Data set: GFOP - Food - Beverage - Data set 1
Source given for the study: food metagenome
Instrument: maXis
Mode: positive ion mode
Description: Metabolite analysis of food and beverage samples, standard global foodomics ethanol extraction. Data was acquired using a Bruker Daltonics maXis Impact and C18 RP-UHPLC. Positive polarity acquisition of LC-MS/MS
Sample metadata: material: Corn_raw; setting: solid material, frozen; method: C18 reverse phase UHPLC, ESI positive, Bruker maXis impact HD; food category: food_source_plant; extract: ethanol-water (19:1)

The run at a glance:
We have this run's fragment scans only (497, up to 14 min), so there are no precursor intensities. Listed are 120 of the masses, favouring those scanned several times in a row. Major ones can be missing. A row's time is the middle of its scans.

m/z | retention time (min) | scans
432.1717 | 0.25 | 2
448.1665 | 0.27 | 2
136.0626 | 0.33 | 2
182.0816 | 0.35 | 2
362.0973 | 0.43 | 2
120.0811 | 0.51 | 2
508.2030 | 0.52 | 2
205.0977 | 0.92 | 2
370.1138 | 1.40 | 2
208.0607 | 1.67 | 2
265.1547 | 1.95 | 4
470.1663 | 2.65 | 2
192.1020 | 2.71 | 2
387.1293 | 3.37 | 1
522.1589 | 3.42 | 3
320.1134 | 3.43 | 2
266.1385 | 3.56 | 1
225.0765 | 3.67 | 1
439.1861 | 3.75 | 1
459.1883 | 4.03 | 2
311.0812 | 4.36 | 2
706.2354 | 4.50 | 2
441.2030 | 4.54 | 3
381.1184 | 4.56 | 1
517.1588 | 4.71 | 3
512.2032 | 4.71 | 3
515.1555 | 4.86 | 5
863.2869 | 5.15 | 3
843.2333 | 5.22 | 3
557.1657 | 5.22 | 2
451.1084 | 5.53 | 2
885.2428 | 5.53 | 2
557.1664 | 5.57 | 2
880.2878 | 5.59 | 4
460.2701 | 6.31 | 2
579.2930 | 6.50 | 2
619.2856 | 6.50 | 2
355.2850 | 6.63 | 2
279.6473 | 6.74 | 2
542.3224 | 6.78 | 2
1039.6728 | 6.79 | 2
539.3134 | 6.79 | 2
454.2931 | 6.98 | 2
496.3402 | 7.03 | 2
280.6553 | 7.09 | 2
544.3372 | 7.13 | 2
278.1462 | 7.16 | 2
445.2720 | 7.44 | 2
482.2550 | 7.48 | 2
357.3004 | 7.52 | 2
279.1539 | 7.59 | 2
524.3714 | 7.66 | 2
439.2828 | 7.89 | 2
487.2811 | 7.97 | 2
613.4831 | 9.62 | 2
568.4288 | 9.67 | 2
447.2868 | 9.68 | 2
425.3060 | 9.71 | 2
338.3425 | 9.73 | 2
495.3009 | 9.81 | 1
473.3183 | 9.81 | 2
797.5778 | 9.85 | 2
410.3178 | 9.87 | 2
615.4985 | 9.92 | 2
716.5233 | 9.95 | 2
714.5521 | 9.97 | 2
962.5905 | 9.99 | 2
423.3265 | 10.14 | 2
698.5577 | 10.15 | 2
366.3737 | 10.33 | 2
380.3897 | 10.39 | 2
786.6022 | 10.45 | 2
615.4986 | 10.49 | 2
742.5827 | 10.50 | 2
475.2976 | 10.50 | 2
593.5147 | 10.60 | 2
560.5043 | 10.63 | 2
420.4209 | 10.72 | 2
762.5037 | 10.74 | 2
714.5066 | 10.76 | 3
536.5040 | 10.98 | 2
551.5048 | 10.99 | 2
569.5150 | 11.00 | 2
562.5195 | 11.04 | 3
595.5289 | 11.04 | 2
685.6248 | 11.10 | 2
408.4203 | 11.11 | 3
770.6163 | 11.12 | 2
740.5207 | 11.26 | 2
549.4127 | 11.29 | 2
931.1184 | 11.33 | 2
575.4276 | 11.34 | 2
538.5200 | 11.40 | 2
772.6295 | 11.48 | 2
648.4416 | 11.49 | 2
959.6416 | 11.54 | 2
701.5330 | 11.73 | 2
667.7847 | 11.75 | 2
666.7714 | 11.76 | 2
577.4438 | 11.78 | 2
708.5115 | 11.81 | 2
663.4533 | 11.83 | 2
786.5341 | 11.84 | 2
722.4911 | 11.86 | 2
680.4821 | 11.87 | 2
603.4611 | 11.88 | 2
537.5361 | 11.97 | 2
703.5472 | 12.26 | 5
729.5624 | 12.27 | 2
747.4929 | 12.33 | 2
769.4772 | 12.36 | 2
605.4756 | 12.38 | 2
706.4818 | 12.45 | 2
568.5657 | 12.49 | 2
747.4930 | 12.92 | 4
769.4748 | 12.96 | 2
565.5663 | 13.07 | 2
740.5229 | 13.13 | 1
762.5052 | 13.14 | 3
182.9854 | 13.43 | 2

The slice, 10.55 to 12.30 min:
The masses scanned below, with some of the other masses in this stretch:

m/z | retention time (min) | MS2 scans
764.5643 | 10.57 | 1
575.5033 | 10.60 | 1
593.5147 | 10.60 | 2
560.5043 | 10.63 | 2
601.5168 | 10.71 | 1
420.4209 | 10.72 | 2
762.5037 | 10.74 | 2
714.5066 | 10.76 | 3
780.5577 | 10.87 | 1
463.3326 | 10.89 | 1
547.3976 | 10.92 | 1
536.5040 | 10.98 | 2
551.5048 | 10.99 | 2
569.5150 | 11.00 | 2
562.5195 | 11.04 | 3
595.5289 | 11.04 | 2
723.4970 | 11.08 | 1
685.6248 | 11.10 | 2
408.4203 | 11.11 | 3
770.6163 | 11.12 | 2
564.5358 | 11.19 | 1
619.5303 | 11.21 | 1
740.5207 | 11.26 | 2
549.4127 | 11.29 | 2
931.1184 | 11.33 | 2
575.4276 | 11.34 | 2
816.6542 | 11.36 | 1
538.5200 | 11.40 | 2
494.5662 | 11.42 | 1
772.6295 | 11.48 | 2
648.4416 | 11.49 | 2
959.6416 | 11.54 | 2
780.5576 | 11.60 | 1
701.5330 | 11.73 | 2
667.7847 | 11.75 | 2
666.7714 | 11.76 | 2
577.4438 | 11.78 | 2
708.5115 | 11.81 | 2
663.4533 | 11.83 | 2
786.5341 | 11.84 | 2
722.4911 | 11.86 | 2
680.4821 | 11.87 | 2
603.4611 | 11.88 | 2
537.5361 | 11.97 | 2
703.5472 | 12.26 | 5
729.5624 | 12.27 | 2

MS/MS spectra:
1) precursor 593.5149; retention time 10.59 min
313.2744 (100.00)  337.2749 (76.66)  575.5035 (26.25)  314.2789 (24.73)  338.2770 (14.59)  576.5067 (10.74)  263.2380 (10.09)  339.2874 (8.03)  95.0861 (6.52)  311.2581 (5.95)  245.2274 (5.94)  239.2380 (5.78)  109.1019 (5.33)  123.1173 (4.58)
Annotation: Tentative composition C37H69O5+.
Annotated peaks:
575.5035 = C37H67O4+
337.2749 = C21H37O3+
313.2744 = C19H37O3+
311.2581 = C19H35O3+
263.2380 = C18H31O+
245.2274 = C18H29+
239.2380 = C16H31O+
123.1173 = C9H15+
109.1019 = C8H13+
95.0861 = C7H11+

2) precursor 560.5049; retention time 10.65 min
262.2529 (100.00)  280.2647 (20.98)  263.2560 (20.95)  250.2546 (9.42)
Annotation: Tentatively the lipid Cer 36:4;O2 (C36H65NO3, [M+H]+). Confidence 0.51.
Annotated peaks:
280.2647 = C18H34NO+
262.2529 = C18H32N+
250.2546 = C17H32N+

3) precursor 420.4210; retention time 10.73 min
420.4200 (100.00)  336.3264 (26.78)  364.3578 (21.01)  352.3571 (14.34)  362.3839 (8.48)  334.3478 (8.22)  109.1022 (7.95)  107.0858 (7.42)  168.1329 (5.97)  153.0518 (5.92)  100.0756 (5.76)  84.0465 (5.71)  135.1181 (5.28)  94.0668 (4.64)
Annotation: Losses from the precursor: C4H8 to 364.3578. Tentative formulas, best first: C28H54NO+ 0.78. The first would be C28H53NO as [M+H]+. If C28H54NO+: fragments: 364.3578 C24H46NO+, 352.3571 C23H46NO+, 336.3264 C22H42NO+, 334.3478 C23H44N+, 135.1181 C10H15+, 109.1022 C8H13+, 107.0858 C8H11+, 100.0756 C5H10NO+.

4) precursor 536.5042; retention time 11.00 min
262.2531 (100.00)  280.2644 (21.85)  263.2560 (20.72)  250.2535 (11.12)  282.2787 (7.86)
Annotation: Tentatively the lipid Cer 34:2;O2 (C34H65NO3, [M+H]+). Confidence 0.54.
Annotated peaks:
282.2787 = C18H36NO+
280.2644 = C18H34NO+
262.2531 = C18H32N+
250.2535 = C17H32N+

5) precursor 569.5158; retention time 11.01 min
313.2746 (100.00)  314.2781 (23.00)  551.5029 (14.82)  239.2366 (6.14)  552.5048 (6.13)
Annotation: Tentative formulas, best first: C35H69O5+ 0.94. The first would be C35H68O5 as [M+H]+. If C35H69O5+: assigned ions: 551.5029 C35H67O4+, 313.2746 C19H37O3+, 239.2366 C16H31O+. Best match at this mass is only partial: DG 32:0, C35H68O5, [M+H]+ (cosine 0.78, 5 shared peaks).

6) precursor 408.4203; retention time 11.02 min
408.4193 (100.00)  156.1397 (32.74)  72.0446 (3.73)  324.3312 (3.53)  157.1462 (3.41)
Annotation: Composition C27H54NO+; not identified further. A better scan would help confirm this.

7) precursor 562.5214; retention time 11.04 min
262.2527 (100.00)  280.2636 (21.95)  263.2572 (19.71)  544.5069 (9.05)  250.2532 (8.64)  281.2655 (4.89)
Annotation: Likely the lipid Cer 36:3;O2 (C36H67NO3, [M+H]+). Confidence 0.77.
Annotated peaks:
280.2636 = C18H34NO+
262.2527 = C18H32N+
250.2532 = C17H32N+

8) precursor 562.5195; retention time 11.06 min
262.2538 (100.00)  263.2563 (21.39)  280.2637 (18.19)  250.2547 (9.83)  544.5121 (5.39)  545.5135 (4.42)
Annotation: Likely the lipid Cer 36:3;O2 (C36H67NO3, [M+H]+). Confidence 0.78.
Annotated peaks:
544.5121 = C36H66NO2+
280.2637 = C18H34NO+
262.2538 = C18H32N+
250.2547 = C17H32N+

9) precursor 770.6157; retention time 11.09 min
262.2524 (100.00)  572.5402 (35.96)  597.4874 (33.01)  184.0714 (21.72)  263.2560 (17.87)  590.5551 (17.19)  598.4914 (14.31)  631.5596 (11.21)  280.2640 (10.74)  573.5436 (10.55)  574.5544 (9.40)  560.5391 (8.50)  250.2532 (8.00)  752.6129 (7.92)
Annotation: C44H84NO9+; most likely C44H83NO9 as [M+H]+. No structure assigned. Confidence 0.98. Class: Sphingolipids.
Annotated peaks:
590.5551 = C38H72NO3+
574.5544 = C38H72NO2+
572.5402 = C38H70NO2+
560.5391 = C37H70NO2+
280.2640 = C18H34NO+
262.2524 = C18H32N+
250.2532 = C17H32N+

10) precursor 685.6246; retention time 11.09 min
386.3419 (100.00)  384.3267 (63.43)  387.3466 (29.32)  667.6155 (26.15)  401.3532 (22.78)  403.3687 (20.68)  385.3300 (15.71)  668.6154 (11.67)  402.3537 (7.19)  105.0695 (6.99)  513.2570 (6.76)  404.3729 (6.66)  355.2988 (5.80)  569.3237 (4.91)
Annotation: Tentative composition C44H81N2O3+. Confidence 0.59.
Annotated peaks:
667.6155 = C44H79N2O2+
403.3687 = C26H47N2O+
401.3532 = C26H45N2O+
386.3419 = C26H44NO+
384.3267 = C26H42NO+
355.2988 = C25H39O+
105.0695 = C8H9+
Structure candidates for C44H80N2O3 [M+H]+, most likely first:
26% CCCCCCCCCCCCCCCCCC(=O)NCc1cccc(CNC(=O)CCCCCCCCCCC(O)CCCCCC)c1
74% not listed

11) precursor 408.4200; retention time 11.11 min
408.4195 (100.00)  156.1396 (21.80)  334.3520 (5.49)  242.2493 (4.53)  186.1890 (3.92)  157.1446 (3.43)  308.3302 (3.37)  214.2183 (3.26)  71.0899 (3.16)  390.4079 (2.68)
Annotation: C27H54NO+; most likely C27H53NO as [M+H]+. No structure assigned. A better scan would help confirm this. Confidence 0.73.
Annotated peaks:
408.4195 = C27H54NO+ precursor
242.2493 = C15H32NO+
156.1396 = C9H18NO+

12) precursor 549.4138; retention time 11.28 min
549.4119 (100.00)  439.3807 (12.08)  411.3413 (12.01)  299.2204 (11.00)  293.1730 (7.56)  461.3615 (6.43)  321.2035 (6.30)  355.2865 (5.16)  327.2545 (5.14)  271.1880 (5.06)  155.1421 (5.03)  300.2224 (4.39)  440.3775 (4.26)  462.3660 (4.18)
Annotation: Tentative composition C31H58NaO6+.
Annotated peaks:
549.4119 = C31H58NaO6+ precursor
439.3807 = C27H51O4+
355.2865 = C21H39O4+
327.2545 = C19H35O4+
321.2035 = C17H30NaO4+
299.2204 = C15H32NaO4+
293.1730 = C15H26NaO4+
271.1880 = C13H28NaO4+

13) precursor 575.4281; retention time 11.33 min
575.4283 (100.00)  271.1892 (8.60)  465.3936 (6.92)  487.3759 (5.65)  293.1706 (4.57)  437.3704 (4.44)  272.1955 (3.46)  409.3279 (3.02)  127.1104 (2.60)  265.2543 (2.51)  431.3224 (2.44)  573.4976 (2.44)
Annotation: Tentative composition C33H60NaO6+.
Annotated peaks:
575.4283 = C33H60NaO6+ precursor
487.3759 = C29H52NaO4+
409.3279 = C23H46NaO4+
271.1892 = C13H28NaO4+
265.2543 = C18H33O+

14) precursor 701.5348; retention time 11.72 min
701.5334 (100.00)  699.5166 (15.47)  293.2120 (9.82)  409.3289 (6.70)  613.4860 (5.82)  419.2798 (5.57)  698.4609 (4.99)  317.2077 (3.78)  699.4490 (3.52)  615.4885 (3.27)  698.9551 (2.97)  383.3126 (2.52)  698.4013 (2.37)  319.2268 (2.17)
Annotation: Tentative composition C41H74NaO7+.

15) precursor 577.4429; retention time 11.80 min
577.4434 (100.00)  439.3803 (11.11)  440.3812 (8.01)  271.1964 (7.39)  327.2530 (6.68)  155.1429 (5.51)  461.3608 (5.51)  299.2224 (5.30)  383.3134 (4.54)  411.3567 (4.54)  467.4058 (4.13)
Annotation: Tentative composition C33H62NaO6+.
Annotated peaks:
577.4434 = C33H62NaO6+ precursor
467.4058 = C27H56NaO4+
461.3608 = C27H50NaO4+
439.3803 = C27H51O4+
383.3134 = C21H44NaO4+
299.2224 = C17H31O4+
155.1429 = C10H19O+

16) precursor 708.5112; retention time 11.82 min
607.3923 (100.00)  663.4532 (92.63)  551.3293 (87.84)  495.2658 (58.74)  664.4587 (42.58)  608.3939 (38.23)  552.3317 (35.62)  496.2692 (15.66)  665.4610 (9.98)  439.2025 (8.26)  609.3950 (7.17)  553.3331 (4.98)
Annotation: Losses from the precursor: C2H7N to 663.4532. Tentative formulas, best first: C46H66N3O3+ 0.09.

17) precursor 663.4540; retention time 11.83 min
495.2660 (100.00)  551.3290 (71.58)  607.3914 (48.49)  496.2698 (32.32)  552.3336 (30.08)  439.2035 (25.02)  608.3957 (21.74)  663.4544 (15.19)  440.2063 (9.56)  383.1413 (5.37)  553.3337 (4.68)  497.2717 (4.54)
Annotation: C42H63O4P, seen as [M+H]+. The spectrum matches Tris(2,4-di-tert-butylphenyl)phosphate, c1(C(C)(C)C)ccc(OP(=O)(Oc2ccc(C(C)(C)C)cc2C(C)(C)C)Oc2ccc(C(C)(C)C)cc2C(C)(C)C)c(C(C)(C)C)c1 (MSI level 2).
Annotated peaks:
663.4544 = C42H64O4P+ precursor
607.3914 = C38H56O4P+
551.3290 = C34H48O4P+
495.2660 = C30H40O4P+
439.2035 = C26H32O4P+
383.1413 = C22H24O4P+

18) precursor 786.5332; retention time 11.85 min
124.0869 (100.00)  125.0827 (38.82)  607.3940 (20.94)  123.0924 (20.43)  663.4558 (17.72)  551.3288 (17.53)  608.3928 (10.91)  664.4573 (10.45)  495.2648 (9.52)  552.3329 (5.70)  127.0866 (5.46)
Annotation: Small ions: 124.0869 C6H10N3+, 123.0924 C7H11N2+.

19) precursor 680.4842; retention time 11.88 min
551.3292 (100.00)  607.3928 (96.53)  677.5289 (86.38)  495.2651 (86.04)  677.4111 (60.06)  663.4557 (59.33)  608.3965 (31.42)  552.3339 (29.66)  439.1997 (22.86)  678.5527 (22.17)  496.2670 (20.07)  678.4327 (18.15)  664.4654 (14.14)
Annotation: Elutes with scan 17, and together they fit one molecule, C42H63O4P, as [M+H]+ there and [M+NH4]+ here. Tentatively Tris(2,4-di-tert-butylphenyl)phosphate, CC(C)(C)c1ccc(OP(=O)(Oc2ccc(C(C)(C)C)cc2C(C)(C)C)Oc2ccc(C(C)(C)C)cc2C(C)(C)C)c(C(C)(C)C)c1 (C42H63O4P, [M+NH4]+). Confidence 0.66.
Annotated peaks:
664.4654 = C42H65O4P+•
663.4557 = C42H64O4P+
607.3928 = C38H56O4P+
551.3292 = C34H48O4P+
495.2651 = C30H40O4P+
Structure candidates for C42H63O4P [M+NH4]+, most likely first:
66% Tris(2,4-di-tert-butylphenyl)phosphate, CC(C)(C)c1ccc(OP(=O)(Oc2ccc(C(C)(C)C)cc2C(C)(C)C)Oc2ccc(C(C)(C)C)cc2C(C)(C)C)c(C(C)(C)C)c1
10% tris(3,5-ditert-butylphenyl) phosphate, CC(C)(C)c1cc(OP(=O)(Oc2cc(C(C)(C)C)cc(C(C)(C)C)c2)Oc2cc(C(C)(C)C)cc(C(C)(C)C)c2)cc(C(C)(C)C)c1
24% not listed

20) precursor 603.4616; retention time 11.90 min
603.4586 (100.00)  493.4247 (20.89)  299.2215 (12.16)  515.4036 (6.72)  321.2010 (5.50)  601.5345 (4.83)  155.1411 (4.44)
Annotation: Tentative composition C35H64NaO6+.

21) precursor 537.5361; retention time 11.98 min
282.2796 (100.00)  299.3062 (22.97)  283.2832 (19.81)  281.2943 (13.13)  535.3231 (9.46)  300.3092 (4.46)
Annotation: [M+H]+ of C34H68N2O2; a weak lead is N-[2-(hexadecanoylamino)ethyl]hexadecanamide, CCCCCCCCCCCCCCCC(=O)NCCNC(=O)CCCCCCCCCCCCCCC or something close to it. Confidence 0.68.
Annotated peaks:
299.3062 = C18H39N2O+
282.2796 = C18H36NO+

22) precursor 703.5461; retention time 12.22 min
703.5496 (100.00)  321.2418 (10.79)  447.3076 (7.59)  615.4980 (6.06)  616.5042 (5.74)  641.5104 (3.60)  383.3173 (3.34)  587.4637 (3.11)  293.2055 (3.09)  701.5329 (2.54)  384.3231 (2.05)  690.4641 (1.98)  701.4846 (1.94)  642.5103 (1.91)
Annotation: Tentative formulas, best first: C38H75N2O9+ 0.12.

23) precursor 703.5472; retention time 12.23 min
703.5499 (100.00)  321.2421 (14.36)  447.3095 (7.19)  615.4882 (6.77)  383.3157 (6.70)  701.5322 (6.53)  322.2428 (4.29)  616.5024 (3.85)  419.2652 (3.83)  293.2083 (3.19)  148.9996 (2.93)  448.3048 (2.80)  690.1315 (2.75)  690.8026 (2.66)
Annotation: Tentative composition C41H76NaO7+.
Annotated peaks:
703.5499 = C41H76NaO7+ precursor
447.3095 = C25H44NaO5+
293.2083 = C16H30NaO3+

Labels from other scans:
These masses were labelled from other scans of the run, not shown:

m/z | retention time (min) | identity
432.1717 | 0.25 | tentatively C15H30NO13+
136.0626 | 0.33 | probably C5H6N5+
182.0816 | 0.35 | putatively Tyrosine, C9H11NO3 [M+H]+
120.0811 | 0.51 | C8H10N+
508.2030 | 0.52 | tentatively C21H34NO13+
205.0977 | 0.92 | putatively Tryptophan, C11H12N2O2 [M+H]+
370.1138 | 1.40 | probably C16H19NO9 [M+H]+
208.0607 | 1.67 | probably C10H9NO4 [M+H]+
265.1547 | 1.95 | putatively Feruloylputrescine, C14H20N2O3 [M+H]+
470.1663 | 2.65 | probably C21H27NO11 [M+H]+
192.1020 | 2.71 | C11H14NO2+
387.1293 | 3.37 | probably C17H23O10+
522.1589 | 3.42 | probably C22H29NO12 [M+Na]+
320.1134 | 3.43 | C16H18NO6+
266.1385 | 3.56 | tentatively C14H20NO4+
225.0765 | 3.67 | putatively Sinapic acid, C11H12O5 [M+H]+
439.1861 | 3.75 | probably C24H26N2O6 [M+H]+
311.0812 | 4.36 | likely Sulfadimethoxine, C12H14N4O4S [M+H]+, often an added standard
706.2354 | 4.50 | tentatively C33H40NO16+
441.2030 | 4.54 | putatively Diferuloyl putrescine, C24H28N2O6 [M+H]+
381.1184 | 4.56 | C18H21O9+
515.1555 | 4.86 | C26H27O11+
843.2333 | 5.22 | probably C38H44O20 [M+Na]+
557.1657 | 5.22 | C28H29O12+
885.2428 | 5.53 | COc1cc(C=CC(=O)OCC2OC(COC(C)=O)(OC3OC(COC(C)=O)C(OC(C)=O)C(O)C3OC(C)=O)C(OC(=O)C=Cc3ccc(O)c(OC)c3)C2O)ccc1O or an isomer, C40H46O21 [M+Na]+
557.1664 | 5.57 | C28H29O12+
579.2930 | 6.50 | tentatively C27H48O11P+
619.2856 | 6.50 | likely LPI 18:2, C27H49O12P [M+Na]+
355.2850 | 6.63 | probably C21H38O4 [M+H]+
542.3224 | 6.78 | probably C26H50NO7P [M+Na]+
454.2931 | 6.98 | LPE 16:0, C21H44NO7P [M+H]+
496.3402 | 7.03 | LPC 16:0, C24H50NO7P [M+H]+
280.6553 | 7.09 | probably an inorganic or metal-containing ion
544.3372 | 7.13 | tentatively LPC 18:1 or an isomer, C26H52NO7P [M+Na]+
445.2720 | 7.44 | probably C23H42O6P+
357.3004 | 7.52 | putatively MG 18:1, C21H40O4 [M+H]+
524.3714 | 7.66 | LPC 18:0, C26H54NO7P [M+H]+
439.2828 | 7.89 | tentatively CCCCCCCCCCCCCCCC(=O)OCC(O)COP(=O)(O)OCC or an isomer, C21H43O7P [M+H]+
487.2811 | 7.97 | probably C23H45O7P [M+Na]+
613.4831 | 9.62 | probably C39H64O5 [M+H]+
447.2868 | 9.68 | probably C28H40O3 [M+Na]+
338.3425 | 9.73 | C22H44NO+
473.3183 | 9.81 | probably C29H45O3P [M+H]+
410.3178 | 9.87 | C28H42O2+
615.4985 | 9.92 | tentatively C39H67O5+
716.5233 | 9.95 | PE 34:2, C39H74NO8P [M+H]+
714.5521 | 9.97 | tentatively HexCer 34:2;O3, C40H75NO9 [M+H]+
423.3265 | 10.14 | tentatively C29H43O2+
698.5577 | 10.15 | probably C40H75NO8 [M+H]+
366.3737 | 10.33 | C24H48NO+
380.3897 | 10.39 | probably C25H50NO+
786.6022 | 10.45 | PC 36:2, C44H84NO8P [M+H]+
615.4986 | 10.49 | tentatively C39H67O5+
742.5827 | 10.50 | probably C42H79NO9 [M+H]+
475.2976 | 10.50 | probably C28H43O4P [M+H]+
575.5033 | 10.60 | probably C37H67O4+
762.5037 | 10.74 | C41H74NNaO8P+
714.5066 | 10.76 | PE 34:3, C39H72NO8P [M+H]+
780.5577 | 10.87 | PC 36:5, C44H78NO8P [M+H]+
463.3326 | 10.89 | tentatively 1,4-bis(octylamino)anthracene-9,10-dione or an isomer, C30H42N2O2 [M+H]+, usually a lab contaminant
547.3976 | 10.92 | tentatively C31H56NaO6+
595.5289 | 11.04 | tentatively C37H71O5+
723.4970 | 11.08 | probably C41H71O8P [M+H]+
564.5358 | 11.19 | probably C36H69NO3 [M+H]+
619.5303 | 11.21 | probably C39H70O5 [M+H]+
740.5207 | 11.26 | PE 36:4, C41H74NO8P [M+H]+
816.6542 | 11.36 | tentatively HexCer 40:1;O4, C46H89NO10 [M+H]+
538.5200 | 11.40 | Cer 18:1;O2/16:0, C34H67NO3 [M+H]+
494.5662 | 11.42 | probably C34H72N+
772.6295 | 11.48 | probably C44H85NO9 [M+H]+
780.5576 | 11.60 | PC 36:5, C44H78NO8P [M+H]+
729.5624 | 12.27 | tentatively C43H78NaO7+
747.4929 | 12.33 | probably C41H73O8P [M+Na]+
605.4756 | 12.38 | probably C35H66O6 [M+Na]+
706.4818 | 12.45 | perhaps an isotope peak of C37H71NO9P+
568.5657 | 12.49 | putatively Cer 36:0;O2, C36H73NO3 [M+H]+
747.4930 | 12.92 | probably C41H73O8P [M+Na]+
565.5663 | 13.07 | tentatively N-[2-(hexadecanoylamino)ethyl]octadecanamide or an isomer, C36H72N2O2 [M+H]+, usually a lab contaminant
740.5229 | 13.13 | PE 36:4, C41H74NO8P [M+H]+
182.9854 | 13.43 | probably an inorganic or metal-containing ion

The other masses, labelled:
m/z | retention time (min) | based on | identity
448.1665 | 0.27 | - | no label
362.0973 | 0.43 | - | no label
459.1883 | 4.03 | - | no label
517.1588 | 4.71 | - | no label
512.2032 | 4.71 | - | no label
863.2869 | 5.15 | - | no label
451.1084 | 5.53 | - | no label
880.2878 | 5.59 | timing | probably [M+NH4]+ of the molecule that gives 885.2428 (C40H46O21)
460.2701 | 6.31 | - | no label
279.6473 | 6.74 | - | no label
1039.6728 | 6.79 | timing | probably [2M+H]+ of the molecule that gives 542.3224 (C26H50NO7P)
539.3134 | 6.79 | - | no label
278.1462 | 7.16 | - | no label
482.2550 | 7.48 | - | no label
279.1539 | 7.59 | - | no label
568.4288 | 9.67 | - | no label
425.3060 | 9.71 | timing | probably [M+H]+ of the molecule that gives 447.2868 (C28H40O3)
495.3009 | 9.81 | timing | probably [M+Na]+ of the molecule that gives 473.3183 (C29H45O3P)
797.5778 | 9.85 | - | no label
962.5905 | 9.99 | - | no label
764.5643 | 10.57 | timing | probably [M+Na]+ of the molecule that gives 742.5827 (C42H79NO9)
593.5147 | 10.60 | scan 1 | tentatively C37H69O5+
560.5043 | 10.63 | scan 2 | tentatively Cer 36:4;O2, C36H65NO3 [M+H]+
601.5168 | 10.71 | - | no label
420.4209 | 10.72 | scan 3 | no label
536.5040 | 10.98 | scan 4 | tentatively Cer 34:2;O2, C34H65NO3 [M+H]+
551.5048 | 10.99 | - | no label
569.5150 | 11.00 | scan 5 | no label
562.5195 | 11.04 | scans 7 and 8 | likely Cer 36:3;O2, C36H67NO3 [M+H]+
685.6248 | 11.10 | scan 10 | tentatively C44H81N2O3+
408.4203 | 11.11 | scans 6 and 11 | probably C27H53NO [M+H]+
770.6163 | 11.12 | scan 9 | probably C44H83NO9 [M+H]+
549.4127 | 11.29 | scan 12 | tentatively C31H58NaO6+
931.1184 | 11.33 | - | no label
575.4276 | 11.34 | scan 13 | tentatively C33H60NaO6+
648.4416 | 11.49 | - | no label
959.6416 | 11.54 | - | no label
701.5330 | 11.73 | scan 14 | tentatively C41H74NaO7+
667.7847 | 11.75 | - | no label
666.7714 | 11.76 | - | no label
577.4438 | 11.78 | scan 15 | tentatively C33H62NaO6+
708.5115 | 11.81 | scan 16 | no label
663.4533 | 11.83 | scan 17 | putatively Tris(2,4-di-tert-butylphenyl)phosphate, C42H63O4P [M+H]+, usually a lab contaminant
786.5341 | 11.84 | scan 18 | no label
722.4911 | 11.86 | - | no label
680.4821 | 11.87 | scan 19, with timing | probably [M+NH4]+ of the molecule that gives 663.4533 (putatively Tris(2,4-di-tert-butylphenyl)phosphate), usually a lab contaminant
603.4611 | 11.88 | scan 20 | tentatively C35H64NaO6+
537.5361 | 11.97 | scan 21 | tentatively N-[2-(hexadecanoylamino)ethyl]hexadecanamide or an isomer, C34H68N2O2 [M+H]+, usually a lab contaminant
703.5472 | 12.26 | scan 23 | tentatively C41H76NaO7+
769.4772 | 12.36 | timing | probably [M+2Na-H]+ of the molecule that gives 747.4929 (C41H73O8P)
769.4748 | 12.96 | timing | probably [M+2Na-H]+ of the molecule that gives 747.4930 (C41H73O8P)
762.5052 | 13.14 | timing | probably [M+Na]+ of the molecule that gives 740.5229 (PE 36:4)

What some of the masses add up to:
- At 5.53 min, 2 masses probably come from one molecule, COc1cc(C=CC(=O)OCC2OC(COC(C)=O)(OC3OC(COC(C)=O)C(OC(C)=O)C(O)C3OC(C)=O)C(OC(=O)C=Cc3ccc(O)c(OC)c3)C2O)ccc1O or an isomer (C40H46O21): 885.2428 [M+Na]+ and 880.2878 [M+NH4]+.
- At 6.78 min, 2 masses probably come from one molecule, C26H50NO7P: 542.3224 [M+Na]+ and 1039.6728 [2M+H]+.
- At 9.68 min, 2 masses probably come from one molecule, C28H40O3: 447.2868 [M+Na]+ and 425.3060 [M+H]+.
- At 9.81 min, 2 masses probably come from one molecule, C29H45O3P: 473.3183 [M+H]+ and 495.3009 [M+Na]+.
- At 10.50 min, 2 masses probably come from one molecule, C42H79NO9: 742.5827 [M+H]+ and 764.5643 [M+Na]+.
- At 11.83 min, 2 masses probably come from one molecule, putatively Tris(2,4-di-tert-butylphenyl)phosphate (C42H63O4P), usually a lab contaminant: 663.4533 [M+H]+ and 680.4821 [M+NH4]+.
- At 12.33 min, 2 masses probably come from one molecule, C41H73O8P: 747.4929 [M+Na]+ and 769.4772 [M+2Na-H]+.
- At 12.92 min, 2 masses probably come from one molecule, C41H73O8P: 747.4930 [M+Na]+ and 769.4748 [M+2Na-H]+.
- At 13.13 min, 2 masses probably come from one molecule, PE 36:4 (C41H74NO8P): 740.5229 [M+H]+ and 762.5052 [M+Na]+.